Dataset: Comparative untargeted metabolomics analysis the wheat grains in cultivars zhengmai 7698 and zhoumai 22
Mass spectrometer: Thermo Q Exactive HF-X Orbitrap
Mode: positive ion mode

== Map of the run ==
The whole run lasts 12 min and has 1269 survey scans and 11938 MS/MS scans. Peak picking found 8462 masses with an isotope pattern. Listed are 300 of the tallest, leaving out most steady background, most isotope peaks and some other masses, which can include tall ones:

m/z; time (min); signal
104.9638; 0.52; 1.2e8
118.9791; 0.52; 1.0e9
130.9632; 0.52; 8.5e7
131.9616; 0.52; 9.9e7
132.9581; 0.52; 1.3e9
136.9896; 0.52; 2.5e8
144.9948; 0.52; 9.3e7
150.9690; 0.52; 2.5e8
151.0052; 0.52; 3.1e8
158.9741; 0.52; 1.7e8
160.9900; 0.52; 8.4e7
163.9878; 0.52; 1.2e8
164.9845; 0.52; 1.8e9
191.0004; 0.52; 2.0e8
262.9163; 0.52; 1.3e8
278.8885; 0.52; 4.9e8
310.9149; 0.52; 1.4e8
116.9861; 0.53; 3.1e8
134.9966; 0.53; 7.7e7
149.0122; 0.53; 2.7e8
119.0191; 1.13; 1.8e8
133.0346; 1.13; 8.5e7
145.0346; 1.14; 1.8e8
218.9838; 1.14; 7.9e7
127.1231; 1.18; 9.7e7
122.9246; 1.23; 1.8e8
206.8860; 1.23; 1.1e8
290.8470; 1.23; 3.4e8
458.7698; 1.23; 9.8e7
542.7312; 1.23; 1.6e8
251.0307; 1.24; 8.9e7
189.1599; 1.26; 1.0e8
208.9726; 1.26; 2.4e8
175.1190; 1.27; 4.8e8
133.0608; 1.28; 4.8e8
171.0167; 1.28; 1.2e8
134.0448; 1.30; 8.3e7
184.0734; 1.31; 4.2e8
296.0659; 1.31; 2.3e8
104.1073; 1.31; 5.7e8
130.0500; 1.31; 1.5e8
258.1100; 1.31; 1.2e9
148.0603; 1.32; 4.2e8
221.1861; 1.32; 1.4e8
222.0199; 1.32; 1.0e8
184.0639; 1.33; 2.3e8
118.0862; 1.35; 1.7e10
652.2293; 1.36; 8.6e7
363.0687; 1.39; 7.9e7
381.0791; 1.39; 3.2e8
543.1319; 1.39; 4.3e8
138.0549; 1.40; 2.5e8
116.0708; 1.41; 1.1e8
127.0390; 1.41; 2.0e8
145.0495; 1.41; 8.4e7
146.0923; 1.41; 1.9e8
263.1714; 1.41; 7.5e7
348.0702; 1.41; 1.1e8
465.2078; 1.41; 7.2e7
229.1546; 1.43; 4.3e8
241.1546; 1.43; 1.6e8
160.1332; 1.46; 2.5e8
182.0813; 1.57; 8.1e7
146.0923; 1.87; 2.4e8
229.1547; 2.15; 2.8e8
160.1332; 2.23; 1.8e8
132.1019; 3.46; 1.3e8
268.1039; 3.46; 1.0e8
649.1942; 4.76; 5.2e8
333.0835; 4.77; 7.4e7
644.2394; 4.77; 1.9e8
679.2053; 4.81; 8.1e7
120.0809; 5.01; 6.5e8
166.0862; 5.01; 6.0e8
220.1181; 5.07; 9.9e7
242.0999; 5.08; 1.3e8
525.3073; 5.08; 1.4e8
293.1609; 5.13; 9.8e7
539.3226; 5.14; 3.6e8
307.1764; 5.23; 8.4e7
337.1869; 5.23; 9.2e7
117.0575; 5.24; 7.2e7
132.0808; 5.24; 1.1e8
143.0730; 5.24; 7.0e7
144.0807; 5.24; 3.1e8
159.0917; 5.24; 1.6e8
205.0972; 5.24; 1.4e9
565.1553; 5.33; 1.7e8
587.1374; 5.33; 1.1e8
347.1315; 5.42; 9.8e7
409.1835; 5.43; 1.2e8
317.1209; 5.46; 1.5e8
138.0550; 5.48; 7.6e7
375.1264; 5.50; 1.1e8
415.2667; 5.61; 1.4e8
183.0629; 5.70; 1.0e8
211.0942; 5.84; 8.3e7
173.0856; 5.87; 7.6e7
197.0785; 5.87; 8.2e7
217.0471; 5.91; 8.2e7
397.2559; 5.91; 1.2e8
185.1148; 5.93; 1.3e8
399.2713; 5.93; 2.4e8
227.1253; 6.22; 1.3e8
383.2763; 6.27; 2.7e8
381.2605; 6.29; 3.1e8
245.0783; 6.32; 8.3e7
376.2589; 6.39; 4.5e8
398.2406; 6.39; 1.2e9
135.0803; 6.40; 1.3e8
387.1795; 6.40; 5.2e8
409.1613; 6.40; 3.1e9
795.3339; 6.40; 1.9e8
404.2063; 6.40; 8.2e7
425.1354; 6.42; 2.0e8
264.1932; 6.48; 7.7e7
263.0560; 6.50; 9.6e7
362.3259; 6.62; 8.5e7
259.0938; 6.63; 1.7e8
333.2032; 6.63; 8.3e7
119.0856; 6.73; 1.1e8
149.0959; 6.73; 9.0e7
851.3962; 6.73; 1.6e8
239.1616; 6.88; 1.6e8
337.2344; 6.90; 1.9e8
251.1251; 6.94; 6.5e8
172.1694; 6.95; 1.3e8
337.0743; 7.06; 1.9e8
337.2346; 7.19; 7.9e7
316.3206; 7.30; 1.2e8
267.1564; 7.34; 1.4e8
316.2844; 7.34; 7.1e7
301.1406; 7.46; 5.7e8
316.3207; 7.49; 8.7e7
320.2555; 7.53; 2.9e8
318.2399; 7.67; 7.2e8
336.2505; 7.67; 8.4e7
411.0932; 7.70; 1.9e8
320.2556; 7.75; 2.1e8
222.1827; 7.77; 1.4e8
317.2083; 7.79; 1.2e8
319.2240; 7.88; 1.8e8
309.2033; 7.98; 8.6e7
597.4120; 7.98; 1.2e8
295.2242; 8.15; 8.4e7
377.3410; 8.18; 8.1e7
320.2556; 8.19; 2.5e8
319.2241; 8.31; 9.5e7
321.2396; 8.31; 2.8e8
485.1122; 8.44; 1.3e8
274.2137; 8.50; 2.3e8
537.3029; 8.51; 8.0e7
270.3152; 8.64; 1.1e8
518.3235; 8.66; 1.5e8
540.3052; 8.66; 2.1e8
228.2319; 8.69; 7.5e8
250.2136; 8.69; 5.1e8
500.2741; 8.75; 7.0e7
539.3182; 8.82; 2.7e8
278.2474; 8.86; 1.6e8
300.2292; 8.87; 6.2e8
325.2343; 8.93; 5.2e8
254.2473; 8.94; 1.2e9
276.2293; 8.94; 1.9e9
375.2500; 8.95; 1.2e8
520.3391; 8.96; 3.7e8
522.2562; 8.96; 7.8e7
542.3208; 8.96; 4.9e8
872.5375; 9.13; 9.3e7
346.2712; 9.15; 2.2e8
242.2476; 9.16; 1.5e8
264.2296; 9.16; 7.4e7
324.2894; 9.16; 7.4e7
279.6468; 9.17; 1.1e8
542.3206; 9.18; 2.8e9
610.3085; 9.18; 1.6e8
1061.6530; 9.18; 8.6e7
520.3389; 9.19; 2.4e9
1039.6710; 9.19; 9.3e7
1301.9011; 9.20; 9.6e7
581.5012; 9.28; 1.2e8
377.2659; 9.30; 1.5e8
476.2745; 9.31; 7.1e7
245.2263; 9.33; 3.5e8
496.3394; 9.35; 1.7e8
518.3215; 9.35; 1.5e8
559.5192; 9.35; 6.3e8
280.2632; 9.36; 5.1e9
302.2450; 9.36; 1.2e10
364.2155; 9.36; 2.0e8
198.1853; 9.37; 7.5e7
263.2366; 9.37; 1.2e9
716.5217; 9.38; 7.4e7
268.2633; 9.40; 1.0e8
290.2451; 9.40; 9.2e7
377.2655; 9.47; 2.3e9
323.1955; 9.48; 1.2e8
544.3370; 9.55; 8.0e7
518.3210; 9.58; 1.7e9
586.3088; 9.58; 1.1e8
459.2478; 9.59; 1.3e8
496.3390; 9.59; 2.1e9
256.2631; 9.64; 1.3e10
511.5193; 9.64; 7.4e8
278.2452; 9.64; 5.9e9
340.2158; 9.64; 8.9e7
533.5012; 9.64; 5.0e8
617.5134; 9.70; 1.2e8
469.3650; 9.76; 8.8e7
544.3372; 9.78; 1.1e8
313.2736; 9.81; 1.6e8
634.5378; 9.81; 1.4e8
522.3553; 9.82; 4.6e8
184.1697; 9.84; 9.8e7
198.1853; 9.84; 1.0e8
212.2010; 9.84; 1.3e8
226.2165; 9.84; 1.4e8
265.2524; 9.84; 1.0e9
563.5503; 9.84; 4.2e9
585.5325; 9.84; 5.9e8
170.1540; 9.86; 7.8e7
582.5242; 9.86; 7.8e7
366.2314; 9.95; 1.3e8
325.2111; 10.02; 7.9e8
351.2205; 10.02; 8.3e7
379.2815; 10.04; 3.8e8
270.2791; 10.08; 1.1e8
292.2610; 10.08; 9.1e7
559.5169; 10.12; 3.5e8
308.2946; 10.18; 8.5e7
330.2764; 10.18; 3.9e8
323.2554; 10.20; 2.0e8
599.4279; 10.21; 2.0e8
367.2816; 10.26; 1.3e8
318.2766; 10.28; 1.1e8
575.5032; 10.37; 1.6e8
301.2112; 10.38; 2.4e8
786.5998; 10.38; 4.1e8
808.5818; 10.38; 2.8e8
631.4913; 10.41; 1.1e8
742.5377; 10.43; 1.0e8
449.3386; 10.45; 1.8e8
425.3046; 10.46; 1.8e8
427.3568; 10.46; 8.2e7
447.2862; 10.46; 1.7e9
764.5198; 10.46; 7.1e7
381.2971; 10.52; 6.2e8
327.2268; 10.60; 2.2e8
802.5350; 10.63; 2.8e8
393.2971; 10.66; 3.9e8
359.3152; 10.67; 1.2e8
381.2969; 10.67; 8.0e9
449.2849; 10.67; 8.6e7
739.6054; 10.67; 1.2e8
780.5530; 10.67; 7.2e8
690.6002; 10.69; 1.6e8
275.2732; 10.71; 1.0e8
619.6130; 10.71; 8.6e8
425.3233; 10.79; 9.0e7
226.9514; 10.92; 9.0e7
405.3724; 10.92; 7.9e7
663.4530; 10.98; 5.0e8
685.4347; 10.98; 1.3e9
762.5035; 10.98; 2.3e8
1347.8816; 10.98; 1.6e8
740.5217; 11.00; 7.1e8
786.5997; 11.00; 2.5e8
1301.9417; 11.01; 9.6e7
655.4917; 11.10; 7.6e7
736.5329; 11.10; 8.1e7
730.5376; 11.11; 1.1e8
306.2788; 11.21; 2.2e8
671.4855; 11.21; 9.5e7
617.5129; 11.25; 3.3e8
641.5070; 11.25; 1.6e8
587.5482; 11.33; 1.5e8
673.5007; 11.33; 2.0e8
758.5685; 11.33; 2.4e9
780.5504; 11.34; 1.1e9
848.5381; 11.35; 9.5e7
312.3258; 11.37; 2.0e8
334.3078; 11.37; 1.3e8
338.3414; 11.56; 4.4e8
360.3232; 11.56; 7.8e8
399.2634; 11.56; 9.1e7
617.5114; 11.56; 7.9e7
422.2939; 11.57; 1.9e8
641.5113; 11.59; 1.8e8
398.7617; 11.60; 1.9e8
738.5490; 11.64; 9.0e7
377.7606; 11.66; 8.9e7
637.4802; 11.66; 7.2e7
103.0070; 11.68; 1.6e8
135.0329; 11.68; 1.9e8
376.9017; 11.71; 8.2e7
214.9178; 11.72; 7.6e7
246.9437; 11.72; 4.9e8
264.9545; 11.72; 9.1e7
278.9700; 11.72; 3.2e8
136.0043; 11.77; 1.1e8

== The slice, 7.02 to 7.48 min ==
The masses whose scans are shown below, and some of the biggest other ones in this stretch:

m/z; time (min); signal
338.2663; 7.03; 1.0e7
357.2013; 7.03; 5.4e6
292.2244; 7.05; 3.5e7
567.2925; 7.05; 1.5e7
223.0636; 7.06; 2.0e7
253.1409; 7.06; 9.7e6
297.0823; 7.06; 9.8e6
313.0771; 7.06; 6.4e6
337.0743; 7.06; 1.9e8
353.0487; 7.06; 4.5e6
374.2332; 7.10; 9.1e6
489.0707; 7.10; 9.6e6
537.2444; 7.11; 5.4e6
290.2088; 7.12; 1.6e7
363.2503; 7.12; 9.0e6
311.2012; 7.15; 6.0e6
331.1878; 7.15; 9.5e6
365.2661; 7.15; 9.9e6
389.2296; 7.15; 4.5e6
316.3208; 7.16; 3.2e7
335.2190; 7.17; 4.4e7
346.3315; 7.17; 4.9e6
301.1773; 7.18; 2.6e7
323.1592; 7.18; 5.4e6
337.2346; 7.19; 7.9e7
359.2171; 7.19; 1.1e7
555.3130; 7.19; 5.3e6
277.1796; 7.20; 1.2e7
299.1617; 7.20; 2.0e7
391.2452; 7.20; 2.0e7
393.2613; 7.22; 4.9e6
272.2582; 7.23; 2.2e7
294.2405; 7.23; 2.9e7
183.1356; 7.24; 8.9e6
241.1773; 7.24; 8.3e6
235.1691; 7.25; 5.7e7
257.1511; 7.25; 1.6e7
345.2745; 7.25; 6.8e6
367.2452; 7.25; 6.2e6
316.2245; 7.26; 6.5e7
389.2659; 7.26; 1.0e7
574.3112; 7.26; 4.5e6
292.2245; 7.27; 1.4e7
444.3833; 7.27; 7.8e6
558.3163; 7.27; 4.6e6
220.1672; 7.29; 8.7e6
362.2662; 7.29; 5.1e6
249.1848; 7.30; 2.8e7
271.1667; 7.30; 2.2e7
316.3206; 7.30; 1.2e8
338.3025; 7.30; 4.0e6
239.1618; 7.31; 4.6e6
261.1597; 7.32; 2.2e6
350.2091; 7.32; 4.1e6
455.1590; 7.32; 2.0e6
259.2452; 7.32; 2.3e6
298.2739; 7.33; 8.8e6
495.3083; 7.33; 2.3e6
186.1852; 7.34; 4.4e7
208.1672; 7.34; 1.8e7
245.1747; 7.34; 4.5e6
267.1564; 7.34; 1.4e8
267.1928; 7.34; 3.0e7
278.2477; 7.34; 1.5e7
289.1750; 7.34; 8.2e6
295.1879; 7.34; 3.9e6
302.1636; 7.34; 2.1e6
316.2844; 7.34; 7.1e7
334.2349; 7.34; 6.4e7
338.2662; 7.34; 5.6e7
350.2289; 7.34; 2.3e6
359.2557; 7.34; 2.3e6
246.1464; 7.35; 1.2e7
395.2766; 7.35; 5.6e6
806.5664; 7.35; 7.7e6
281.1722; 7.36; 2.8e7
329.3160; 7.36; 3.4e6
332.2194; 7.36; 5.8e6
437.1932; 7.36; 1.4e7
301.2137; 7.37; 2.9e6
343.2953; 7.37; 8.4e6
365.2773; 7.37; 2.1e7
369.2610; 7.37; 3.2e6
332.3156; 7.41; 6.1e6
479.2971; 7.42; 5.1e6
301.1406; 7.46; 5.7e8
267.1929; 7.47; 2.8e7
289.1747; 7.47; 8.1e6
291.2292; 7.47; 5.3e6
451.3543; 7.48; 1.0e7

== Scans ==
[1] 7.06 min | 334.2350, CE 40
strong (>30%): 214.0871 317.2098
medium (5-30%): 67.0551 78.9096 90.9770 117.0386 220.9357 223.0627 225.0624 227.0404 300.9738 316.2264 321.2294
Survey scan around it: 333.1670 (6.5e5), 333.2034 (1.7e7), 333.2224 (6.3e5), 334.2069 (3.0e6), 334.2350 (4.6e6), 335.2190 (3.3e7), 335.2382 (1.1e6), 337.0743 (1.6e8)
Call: Neutral losses: NH3 to 317.2098. Low-mass fragments fit 67.0551 C5H7+. No formula scored well. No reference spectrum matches.

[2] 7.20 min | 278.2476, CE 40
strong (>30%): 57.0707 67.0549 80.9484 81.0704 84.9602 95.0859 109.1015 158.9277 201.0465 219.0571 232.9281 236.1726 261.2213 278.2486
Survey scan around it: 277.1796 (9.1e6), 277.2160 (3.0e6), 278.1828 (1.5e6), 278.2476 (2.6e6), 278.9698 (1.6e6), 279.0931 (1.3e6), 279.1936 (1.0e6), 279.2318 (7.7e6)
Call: Best ion formula, uncertain: C18H32NO+. The spectrum may be mixed.
Peak assignments: m/z 278.2486 precursor | m/z 261.2213 C18H29O+ | m/z 109.1015 C8H13+ | m/z 95.0859 C7H11+ | m/z 81.0704 C6H9+ | m/z 67.0549 C5H7+ | m/z 57.0707 C4H9+

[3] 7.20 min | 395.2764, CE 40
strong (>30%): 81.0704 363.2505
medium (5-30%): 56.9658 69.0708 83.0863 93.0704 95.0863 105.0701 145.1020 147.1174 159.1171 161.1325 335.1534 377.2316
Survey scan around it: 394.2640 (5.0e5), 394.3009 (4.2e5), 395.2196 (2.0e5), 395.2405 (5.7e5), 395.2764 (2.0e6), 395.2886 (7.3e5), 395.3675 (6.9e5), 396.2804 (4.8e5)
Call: Neutral losses: CH4O to 363.2505. Low-mass fragments fit 161.1325 C12H17+, 159.1171 C12H15+, 147.1174 C11H15+, 145.1020 C11H13+, 105.0701 C8H9+, 95.0863 C7H11+, 93.0704 C7H9+, 83.0863 C6H11+, 81.0704 C6H9+, 69.0708 C5H9+. No formula scored well. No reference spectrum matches. The spectrum may be mixed.

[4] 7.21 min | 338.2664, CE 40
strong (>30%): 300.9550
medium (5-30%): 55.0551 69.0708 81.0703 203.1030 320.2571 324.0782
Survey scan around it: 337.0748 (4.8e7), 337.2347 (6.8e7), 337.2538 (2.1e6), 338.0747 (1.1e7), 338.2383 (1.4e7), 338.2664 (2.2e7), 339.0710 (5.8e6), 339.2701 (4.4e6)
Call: Low-mass fragments fit 81.0703 C6H9+, 69.0708 C5H9+, 55.0551 C4H7+. No formula scored well. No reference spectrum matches. The spectrum may be mixed.

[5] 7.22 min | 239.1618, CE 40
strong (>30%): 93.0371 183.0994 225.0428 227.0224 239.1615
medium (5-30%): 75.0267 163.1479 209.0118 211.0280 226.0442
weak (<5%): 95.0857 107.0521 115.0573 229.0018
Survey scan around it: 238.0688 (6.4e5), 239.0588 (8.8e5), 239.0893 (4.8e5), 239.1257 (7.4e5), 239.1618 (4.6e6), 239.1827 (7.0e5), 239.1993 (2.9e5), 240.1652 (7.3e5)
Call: Likely siloxane background ion. This scan alone may not settle the call.

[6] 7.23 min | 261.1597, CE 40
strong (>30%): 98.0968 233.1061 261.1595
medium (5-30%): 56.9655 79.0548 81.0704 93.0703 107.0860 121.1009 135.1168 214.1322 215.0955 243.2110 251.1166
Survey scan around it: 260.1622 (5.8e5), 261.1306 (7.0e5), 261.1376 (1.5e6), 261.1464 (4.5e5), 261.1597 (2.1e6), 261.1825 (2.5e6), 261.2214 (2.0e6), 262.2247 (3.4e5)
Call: Ion C15H21N2O2+, likely [M+H]+ of C15H20N2O2; structure open. The spectrum may be mixed.
Peak assignments: m/z 261.1595 precursor | m/z 215.0955 C13H13NO2+• | m/z 135.1168 C10H15+ | m/z 121.1009 C9H13+ | m/z 107.0860 C8H11+ | m/z 98.0968 C6H12N+ | m/z 93.0703 C7H9+ | m/z 81.0704 C6H9+ | m/z 79.0548 C6H7+

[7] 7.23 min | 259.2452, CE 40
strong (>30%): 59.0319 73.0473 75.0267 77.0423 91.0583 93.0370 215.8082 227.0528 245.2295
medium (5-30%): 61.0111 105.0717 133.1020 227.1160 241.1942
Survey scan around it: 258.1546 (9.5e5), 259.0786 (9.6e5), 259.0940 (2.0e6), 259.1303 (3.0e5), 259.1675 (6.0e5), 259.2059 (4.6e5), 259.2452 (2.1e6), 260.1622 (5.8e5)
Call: No formula scored well. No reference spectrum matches. The spectrum may be mixed.

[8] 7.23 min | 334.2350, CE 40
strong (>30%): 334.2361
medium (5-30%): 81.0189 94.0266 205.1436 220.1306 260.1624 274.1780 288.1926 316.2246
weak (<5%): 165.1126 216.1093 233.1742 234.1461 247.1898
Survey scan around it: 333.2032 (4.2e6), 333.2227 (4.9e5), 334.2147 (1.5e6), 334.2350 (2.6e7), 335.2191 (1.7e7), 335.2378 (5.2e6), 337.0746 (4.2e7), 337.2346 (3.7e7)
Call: Best ion formula, uncertain: C18H33NNaO3+.
Peak assignments: m/z 334.2361 precursor | m/z 316.2246 C18H31NNaO2+ | m/z 274.1780 C15H25NNaO2+ | m/z 260.1624 C14H23NNaO2+ | m/z 234.1461 C12H21NNaO2+ | m/z 220.1306 C11H19NNaO2+ | m/z 94.0266 C3H5NNaO+

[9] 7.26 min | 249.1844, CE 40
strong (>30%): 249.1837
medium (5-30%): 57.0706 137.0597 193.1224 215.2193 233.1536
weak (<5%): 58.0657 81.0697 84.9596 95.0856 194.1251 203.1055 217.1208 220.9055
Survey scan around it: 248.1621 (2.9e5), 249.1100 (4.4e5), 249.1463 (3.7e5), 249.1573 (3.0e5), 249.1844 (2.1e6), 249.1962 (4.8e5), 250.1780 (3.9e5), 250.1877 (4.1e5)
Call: Neutral losses: C4H8 to 193.1224. Formula candidates: C16H25O2+ 0.78. Assuming C16H25O2+: peaks explained: 233.1536 C15H21O2+, 193.1224 C12H17O2+, 137.0597 C8H9O2+, 95.0856 C7H11+, 81.0697 C6H9+, 57.0706 C4H9+. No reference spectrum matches.

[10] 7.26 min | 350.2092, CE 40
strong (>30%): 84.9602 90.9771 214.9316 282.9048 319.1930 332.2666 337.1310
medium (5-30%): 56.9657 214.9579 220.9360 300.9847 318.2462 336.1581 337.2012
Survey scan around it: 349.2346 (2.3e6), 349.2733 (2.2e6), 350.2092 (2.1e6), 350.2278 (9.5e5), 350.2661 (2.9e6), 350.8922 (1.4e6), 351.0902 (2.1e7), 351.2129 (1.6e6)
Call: No formula scored well. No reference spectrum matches. The spectrum may be mixed.

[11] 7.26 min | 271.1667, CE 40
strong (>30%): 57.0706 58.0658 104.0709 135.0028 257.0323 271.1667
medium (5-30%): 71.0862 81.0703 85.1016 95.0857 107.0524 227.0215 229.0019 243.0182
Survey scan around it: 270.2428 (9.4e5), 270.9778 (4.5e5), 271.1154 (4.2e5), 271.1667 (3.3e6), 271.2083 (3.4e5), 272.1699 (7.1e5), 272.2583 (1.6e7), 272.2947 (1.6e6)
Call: The ion is C16H24NaO2+. This ion alone may not settle the call. Some main peaks are unassigned, so the spectrum may be mixed.

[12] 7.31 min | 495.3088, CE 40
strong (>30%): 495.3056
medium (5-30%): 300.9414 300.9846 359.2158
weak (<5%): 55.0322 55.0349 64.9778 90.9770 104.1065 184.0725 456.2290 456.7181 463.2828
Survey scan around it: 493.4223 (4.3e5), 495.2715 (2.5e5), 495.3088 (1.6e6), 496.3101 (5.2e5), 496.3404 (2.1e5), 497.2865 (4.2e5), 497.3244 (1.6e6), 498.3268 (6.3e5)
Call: Neutral losses: CH4O to 463.2828. Low-mass fragments fit 104.1065 C5H14NO+. No formula scored well. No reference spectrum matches.

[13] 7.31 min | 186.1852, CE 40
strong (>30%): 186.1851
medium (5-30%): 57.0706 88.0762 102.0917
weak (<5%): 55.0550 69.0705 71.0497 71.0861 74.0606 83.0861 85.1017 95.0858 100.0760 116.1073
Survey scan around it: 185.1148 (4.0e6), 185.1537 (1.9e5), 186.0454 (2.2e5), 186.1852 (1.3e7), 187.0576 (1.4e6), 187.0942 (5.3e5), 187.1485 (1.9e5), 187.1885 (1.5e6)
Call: Likely undecanamide, CCCCCCCCCCC(N)=O or a close isomer (C11H23NO, [M+H]+). Likely class: Fatty Acyls.
Peak assignments: m/z 186.1851 precursor | m/z 116.1073 C6H14NO+ | m/z 102.0917 C5H12NO+ | m/z 100.0760 C5H10NO+ | m/z 95.0858 C7H11+ | m/z 88.0762 C4H10NO+ | m/z 85.1017 C6H13+ | m/z 83.0861 C6H11+ | m/z 74.0606 C3H8NO+ | m/z 71.0861 C5H11+ | m/z 71.0497 C4H7O+ | m/z 69.0705 C5H9+ | m/z 57.0706 C4H9+ | m/z 55.0550 C4H7+

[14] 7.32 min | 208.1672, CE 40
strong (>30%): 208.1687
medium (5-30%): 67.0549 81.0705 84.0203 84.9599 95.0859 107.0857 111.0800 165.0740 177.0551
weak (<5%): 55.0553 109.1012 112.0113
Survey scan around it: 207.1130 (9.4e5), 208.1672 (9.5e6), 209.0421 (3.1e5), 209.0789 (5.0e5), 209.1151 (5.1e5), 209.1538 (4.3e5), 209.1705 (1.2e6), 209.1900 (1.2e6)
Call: Elutes with scan 13, and together they fit one molecule, C11H23NO, as [M+H]+ there and [M+Na]+ here. The ion is then C11H23NNaO+.

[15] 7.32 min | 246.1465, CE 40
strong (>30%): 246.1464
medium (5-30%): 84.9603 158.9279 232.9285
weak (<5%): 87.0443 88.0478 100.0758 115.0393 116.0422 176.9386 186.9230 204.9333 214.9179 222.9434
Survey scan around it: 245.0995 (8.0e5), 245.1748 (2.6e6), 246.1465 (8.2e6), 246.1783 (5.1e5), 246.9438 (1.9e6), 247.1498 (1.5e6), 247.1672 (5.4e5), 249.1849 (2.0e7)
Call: Low-mass fragments fit 115.0393 C5H7O3+, 87.0443 C4H7O2+. No formula scored well. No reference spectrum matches.

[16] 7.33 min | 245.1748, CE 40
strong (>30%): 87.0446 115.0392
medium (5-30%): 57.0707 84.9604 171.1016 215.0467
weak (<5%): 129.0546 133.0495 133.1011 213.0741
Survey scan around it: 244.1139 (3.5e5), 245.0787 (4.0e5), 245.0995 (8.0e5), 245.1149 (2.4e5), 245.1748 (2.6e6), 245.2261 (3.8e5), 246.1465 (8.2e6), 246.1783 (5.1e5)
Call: Ion C13H25O4+, likely [M+H]+ of C13H24O4; structure open. Likely class: Fatty Acyls.
Peak assignments: m/z 171.1016 C9H15O3+ | m/z 133.0495 C5H9O4+ | m/z 129.0546 C6H9O3+ | m/z 115.0392 C5H7O3+ | m/z 87.0446 C4H7O2+ | m/z 57.0707 C4H9+

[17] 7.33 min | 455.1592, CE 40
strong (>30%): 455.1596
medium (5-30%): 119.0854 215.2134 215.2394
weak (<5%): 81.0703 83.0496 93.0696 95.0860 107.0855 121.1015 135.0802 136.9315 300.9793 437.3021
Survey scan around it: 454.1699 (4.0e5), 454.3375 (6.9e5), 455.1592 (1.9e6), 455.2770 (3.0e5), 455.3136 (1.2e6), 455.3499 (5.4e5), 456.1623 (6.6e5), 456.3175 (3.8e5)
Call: Low-mass fragments fit 121.1015 C9H13+, 119.0854 C9H11+, 107.0855 C8H11+, 95.0860 C7H11+, 93.0696 C7H9+, 83.0496 C5H7O+, 81.0703 C6H9+. No formula scored well. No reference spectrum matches. The spectrum may be mixed.

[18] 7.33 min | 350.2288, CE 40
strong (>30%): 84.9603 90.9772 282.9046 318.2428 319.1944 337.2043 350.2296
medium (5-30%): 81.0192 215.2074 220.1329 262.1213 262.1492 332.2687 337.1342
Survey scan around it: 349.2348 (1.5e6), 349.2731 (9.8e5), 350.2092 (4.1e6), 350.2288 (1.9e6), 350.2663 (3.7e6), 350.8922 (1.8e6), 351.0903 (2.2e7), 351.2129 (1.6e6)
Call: Best ion formula, uncertain: C18H33NNaO4+. This ion alone may not settle the call. The spectrum may be mixed.

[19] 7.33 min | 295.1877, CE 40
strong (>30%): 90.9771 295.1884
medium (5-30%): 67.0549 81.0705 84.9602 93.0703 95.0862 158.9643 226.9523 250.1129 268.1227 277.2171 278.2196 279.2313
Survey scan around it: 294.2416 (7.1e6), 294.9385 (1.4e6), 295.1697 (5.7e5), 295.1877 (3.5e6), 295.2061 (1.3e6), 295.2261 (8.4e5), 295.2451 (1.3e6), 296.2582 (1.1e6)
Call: Best ion formula, uncertain: C15H28NaO4+. This ion alone may not settle the call. The spectrum may be mixed.

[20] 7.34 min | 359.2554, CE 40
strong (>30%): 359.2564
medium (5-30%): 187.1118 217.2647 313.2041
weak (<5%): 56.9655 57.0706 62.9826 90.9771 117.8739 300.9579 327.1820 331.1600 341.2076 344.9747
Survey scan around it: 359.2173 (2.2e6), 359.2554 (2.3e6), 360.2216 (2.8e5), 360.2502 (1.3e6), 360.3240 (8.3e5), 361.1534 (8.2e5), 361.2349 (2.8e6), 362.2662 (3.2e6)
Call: The ion is C21H36NaO3+. This ion alone may not settle the call.

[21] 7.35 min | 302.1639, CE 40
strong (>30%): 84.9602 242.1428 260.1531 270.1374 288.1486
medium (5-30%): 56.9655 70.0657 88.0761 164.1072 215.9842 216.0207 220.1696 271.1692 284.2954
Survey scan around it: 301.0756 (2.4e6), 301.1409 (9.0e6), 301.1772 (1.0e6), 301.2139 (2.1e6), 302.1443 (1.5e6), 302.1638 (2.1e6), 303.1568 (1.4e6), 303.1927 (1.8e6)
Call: Neutral losses: CH4O to 270.1374, C2H2O to 260.1531, C2H4O2 to 242.1428. Low-mass fragments fit 88.0761 C4H10NO+, 70.0657 C4H8N+. No formula scored well. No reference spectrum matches. The spectrum may be mixed.

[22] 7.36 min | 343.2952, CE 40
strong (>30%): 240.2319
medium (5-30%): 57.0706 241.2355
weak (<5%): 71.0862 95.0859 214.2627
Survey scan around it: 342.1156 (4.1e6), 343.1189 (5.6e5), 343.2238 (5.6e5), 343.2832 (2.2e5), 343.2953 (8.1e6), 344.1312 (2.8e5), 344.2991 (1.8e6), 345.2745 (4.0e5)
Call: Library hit: Lauramidopropyl betaine; C19H38N2O3; [M+H]+; C(CCCCC)CCCCCC(=O)NCCC[N+](C)(C)CC(=O)[O-]. Chain, branch and double-bond positions are not determined. Belongs to Organic acids and derivatives / Carboxylic acids and derivatives.
Peak assignments: m/z 240.2319 C15H30NO+ | m/z 95.0859 C7H11+ | m/z 71.0862 C5H11+ | m/z 57.0706 C4H9+

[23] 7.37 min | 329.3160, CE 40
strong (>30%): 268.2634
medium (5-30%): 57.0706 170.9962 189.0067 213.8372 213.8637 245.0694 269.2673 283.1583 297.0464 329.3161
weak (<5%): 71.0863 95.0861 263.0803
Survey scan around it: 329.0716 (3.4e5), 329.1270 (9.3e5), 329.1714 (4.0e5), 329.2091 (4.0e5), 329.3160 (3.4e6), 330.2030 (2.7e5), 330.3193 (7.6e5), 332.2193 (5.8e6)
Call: The ion is C19H41N2O2+. This scan alone may not settle the call.
Peak assignments: m/z 329.3161 precursor | m/z 268.2634 C17H34NO+ | m/z 95.0861 C7H11+ | m/z 71.0863 C5H11+ | m/z 57.0706 C4H9+
Ranked candidates for C19H40N2O2 [M+H]+: N,N-dimethyl-3-(tetradecanoylamino)propan-1-amine oxide, CCCCCCCCCCCCCC(=O)NCCC[N+](C)(C)[O-]: 0.31 | 5-(dodecanoylamino)-N,N-dimethylpentan-1-amine oxide, CCCCCCCCCCCC(=O)NCCCCC[N+](C)(C)[O-]: 0.03 | something else: 0.66

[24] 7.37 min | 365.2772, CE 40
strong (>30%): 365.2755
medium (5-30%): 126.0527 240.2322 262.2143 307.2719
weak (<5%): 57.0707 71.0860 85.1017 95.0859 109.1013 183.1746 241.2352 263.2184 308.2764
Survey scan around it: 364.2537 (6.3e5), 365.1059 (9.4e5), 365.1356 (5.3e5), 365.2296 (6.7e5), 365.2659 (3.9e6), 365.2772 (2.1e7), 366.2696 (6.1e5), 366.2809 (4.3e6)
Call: Elutes with scan 22, and together they fit one molecule, C19H38N2O3, as [M+H]+ there and [M+Na]+ here. From this scan alone: Low-mass fragments fit 109.1013 C8H13+, 95.0859 C7H11+, 85.1017 C6H13+, 71.0860 C5H11+, 57.0707 C4H9+. Formula candidates: C19H38N2NaO3+ 0.14. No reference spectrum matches.

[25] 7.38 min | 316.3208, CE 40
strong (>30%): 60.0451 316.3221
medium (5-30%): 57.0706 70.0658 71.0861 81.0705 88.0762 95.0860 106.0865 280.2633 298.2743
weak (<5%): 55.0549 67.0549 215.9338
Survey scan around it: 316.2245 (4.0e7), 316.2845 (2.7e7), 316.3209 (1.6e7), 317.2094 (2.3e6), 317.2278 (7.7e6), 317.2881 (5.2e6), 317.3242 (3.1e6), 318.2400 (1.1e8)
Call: The ion is C19H42NO2+. This scan alone may not settle the call. The spectrum may be mixed.
Peak assignments: m/z 316.3221 precursor | m/z 95.0860 C7H11+ | m/z 81.0705 C6H9+ | m/z 71.0861 C5H11+ | m/z 67.0549 C5H7+ | m/z 57.0706 C4H9+ | m/z 55.0549 C4H7+

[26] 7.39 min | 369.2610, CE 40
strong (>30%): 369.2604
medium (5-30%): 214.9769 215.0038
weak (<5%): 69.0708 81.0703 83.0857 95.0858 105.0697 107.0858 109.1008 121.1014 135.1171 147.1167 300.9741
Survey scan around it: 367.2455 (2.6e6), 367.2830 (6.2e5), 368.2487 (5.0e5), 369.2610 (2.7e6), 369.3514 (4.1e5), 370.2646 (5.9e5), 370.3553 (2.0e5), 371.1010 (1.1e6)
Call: Low-mass fragments fit 147.1167 C11H15+, 135.1171 C10H15+, 121.1014 C9H13+, 109.1008 C8H13+, 107.0858 C8H11+, 105.0697 C8H9+, 95.0858 C7H11+, 83.0857 C6H11+, 81.0703 C6H9+, 69.0708 C5H9+. No formula scored well. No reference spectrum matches.

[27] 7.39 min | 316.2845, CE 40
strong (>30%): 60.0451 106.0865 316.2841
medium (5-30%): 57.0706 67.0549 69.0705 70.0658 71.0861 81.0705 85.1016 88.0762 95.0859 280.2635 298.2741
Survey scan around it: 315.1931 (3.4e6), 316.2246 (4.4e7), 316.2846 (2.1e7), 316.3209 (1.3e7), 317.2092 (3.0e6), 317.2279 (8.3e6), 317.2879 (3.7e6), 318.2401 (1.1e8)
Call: Ion C18H38NO3+, likely [M+H]+ of C18H37NO3; structure open. The spectrum may be mixed.
Peak assignments: m/z 316.2841 precursor | m/z 298.2741 C18H36NO2+ | m/z 280.2635 C18H34NO+ | m/z 106.0865 C4H12NO2+ | m/z 95.0859 C7H11+ | m/z 88.0762 C4H10NO+ | m/z 85.1016 C6H13+ | m/z 81.0705 C6H9+ | m/z 71.0861 C5H11+ | m/z 70.0658 C4H8N+ | m/z 69.0705 C5H9+ | m/z 67.0549 C5H7+ | m/z 60.0451 C2H6NO+ | m/z 57.0706 C4H9+
Ranked candidates for C18H37NO3 [M+H]+: 2-(hydroxymethyl)-5-tridecylpyrrolidine-3,4-diol, CCCCCCCCCCCCCC1NC(CO)C(O)C1O: 0.10 | something else: 0.90

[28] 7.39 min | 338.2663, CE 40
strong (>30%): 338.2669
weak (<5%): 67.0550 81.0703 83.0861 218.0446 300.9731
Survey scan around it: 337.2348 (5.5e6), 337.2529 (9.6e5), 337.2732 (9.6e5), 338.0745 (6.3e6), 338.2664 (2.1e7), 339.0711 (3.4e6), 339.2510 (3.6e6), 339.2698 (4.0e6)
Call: Comes out with scan 27, and the two masses fit one molecule, C18H37NO3, as [M+H]+ there and [M+Na]+ here. The ion is then C18H37NNaO3+.

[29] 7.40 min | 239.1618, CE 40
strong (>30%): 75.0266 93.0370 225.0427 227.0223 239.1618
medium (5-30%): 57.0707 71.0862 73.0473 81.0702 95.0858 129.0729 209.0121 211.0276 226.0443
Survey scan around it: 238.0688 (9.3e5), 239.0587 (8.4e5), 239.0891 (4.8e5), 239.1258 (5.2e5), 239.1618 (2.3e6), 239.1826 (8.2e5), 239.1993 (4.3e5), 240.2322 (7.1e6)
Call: Best ion formula, uncertain: C12H24NaO3+. This spectrum alone may not be enough to confirm it. Some main peaks are unassigned, so the spectrum may be mixed. The spectrum may be mixed.

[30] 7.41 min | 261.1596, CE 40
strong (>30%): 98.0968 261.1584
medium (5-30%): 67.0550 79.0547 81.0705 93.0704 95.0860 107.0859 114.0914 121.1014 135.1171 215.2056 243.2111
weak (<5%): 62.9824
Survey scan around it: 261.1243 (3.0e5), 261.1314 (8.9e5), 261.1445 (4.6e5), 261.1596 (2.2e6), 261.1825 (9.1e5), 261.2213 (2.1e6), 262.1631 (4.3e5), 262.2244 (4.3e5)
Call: Low-mass fragments fit 135.1171 C10H15+, 121.1014 C9H13+, 107.0859 C8H11+, 98.0968 C6H12N+, 95.0860 C7H11+, 93.0704 C7H9+, 81.0705 C6H9+, 79.0547 C6H7+, 67.0550 C5H7+. Formula candidates: C15H21N2O2+ 0.46. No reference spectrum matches. The spectrum may be mixed.

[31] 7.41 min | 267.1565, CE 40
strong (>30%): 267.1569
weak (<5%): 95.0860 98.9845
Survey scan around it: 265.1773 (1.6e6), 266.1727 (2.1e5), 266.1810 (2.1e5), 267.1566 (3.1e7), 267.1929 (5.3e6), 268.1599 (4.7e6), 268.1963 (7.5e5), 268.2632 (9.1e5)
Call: Comes out with scan 16, and the two masses fit one molecule, C13H24O4, as [M+H]+ there and [M+Na]+ here. The ion is then C13H24NaO4+.
Peak assignments: m/z 267.1569 precursor | m/z 95.0860 C7H11+

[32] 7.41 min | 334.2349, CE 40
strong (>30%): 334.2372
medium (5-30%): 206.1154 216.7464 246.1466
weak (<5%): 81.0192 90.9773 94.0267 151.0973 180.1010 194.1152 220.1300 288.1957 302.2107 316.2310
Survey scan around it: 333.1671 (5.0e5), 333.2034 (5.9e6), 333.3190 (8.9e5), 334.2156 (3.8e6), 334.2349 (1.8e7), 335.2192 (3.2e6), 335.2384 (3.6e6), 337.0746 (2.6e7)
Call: Best ion formula, uncertain: C18H33NNaO3+.
Peak assignments: m/z 334.2372 precursor | m/z 302.2107 C17H29NNaO2+ | m/z 288.1957 C16H27NNaO2+ | m/z 246.1466 C13H21NNaO2+ | m/z 206.1154 C10H17NNaO2+ | m/z 194.1152 C9H17NNaO2+ | m/z 94.0267 C3H5NNaO+

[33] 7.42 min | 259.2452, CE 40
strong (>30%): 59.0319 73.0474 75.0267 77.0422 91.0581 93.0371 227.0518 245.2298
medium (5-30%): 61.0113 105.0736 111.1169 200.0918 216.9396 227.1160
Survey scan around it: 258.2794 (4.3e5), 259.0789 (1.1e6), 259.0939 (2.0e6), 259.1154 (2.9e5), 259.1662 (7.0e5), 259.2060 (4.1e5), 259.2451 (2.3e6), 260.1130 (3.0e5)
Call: No formula scored well. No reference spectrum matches. The spectrum may be mixed.

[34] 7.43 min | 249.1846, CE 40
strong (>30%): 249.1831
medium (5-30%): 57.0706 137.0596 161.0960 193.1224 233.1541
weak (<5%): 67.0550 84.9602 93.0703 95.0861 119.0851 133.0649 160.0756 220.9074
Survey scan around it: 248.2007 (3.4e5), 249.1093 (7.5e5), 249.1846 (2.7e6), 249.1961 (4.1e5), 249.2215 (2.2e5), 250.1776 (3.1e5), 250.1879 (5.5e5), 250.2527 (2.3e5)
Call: Neutral losses: C4H8 to 193.1224. Formula candidates: C16H25O2+ 0.86. Assuming C16H25O2+: fragment formulas: 233.1541 C15H21O2+, 193.1224 C12H17O2+, 161.0960 C11H13O+, 137.0596 C8H9O2+, 133.0649 C9H9O+, 119.0851 C9H11+, 95.0861 C7H11+, 93.0703 C7H9+, 67.0550 C5H7+, 57.0706 C4H9+. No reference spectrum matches.

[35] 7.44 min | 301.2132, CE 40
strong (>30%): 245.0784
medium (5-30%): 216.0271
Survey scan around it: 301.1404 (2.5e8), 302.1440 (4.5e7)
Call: The ion is C18H30NaO2+. This ion alone may not settle the call. The spectrum may be mixed.

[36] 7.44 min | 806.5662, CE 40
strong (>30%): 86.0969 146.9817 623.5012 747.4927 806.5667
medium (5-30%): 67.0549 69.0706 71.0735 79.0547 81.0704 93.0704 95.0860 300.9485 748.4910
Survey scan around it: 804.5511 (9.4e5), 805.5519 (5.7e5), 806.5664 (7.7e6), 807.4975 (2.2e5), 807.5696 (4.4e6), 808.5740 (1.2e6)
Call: Ion C44H82NNaO8P+, likely [M+Na]+ of C44H82NO8P; structure open. Likely class: Glycerophospholipids.
Peak assignments: m/z 806.5667 precursor | m/z 748.4910 C40H72NNaO8P+ | m/z 747.4927 C41H73NaO8P+ | m/z 146.9817 C2H5NaO4P+ | m/z 95.0860 C7H11+ | m/z 93.0704 C7H9+ | m/z 86.0969 C5H12N+ | m/z 81.0704 C6H9+ | m/z 79.0547 C6H7+ | m/z 69.0706 C5H9+ | m/z 67.0549 C5H7+

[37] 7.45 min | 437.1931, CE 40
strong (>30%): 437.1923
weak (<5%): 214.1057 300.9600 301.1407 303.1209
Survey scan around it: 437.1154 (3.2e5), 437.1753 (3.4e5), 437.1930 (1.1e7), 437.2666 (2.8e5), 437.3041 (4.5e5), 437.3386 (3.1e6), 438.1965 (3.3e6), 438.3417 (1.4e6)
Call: Best ion formula, uncertain: C24H30NaO6+. This scan alone may not settle the call.

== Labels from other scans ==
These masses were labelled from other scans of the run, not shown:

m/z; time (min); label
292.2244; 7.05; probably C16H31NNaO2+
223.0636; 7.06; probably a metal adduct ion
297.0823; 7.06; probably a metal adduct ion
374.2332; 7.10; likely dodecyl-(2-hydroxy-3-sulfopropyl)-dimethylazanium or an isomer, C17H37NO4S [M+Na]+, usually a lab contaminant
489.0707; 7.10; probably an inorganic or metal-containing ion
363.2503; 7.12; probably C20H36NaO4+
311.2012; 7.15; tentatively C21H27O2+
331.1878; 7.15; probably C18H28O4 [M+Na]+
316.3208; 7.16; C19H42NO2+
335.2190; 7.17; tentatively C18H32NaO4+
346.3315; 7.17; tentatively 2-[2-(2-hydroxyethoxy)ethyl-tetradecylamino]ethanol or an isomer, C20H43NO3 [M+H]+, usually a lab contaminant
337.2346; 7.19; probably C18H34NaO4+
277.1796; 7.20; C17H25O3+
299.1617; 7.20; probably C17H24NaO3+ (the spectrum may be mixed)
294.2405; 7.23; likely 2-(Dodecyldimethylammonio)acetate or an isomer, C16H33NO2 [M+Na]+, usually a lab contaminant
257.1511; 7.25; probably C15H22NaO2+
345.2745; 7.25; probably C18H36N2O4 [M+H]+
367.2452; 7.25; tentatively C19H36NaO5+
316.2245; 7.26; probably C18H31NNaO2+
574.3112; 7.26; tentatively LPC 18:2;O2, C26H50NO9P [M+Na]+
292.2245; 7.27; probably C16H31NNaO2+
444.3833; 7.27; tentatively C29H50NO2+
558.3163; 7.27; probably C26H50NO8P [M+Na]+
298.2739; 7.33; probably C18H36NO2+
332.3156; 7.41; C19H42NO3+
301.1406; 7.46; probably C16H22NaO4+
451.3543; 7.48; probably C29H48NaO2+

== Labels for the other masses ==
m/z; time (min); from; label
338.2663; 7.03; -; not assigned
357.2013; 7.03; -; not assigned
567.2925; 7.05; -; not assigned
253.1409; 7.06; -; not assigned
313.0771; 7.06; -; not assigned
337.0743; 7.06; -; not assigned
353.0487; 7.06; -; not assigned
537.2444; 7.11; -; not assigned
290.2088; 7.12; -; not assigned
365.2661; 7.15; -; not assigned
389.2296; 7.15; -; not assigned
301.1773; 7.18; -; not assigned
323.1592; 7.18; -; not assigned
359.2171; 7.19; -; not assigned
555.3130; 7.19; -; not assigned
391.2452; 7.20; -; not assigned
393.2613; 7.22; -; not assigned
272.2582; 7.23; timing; probably [M+H]+ of the molecule that gives 294.2405 (likely 2-(Dodecyldimethylammonio)acetate or an isomer), usually a lab contaminant
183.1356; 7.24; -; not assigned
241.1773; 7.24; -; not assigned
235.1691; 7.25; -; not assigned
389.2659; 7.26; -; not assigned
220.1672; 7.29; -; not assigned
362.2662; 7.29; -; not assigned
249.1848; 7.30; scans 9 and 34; not assigned
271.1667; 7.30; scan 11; probably C16H24NaO2+ (the spectrum may be mixed)
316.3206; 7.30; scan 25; probably C19H42NO2+ (the spectrum may be mixed)
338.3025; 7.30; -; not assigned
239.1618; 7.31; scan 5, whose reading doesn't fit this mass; not assigned
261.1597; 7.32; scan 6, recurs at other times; probably C15H20N2O2 [M+H]+ (the spectrum may be mixed) (perhaps background, or a peak's tail)
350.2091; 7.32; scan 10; not assigned
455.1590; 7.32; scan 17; not assigned
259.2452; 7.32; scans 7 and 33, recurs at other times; not assigned (perhaps background, or a peak's tail)
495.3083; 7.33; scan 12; not assigned
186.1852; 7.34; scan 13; likely undecanamide or an isomer, C11H23NO [M+H]+
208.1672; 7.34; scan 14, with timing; probably [M+Na]+ of the molecule that gives 186.1852 (likely undecanamide or an isomer)
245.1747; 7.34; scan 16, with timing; probably [M+H]+ of the molecule that gives 267.1564 (C13H24O4)
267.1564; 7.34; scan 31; probably C13H24O4 [M+Na]+
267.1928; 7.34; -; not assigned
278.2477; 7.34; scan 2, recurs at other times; tentatively C18H32NO+ (the spectrum may be mixed) (perhaps background, or a peak's tail)
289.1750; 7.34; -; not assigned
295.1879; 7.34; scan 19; tentatively C15H28NaO4+ (the spectrum may be mixed)
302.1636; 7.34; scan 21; not assigned
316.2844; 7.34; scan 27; probably C18H37NO3 [M+H]+ (the spectrum may be mixed)
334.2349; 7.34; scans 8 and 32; tentatively C18H33NNaO3+
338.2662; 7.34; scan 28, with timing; probably [M+Na]+ of the molecule that gives 316.2844 (C18H37NO3)
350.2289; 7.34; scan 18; tentatively C18H33NNaO4+ (the spectrum may be mixed)
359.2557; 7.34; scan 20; probably C21H36NaO3+
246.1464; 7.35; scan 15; not assigned
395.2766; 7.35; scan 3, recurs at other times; not assigned (perhaps background, or a peak's tail)
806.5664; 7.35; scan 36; probably C44H82NO8P [M+Na]+
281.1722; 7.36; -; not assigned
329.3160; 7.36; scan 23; probably C19H41N2O2+
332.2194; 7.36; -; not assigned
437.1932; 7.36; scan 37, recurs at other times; tentatively C24H30NaO6+ (perhaps background, or a peak's tail)
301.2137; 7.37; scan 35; probably C18H30NaO2+ (the spectrum may be mixed)
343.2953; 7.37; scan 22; putatively Lauramidopropyl betaine or an isomer, C19H38N2O3 [M+H]+, usually a lab contaminant
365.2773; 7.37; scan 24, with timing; probably [M+Na]+ of the molecule that gives 343.2953 (putatively Lauramidopropyl betaine or an isomer), usually a lab contaminant
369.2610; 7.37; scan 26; not assigned
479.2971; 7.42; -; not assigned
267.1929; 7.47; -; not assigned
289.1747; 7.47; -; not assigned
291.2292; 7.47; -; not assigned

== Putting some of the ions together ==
- At 7.23 min, 2 masses probably come from one molecule, likely 2-(Dodecyldimethylammonio)acetate or an isomer (C16H33NO2), usually a lab contaminant: 294.2405 [M+Na]+ and 272.2582 [M+H]+.
- At 7.34 min, 2 masses probably come from one molecule, likely undecanamide or an isomer (C11H23NO): 186.1852 [M+H]+ and 208.1672 [M+Na]+.
- At 7.34 min, 2 masses probably come from one molecule, C13H24O4: 267.1564 [M+Na]+ and 245.1747 [M+H]+.
- At 7.34 min, 2 masses probably come from one molecule, C18H37NO3: 316.2844 [M+H]+ and 338.2662 [M+Na]+.
- At 7.37 min, 2 masses probably come from one molecule, putatively Lauramidopropyl betaine or an isomer (C19H38N2O3), usually a lab contaminant: 343.2953 [M+H]+ and 365.2773 [M+Na]+.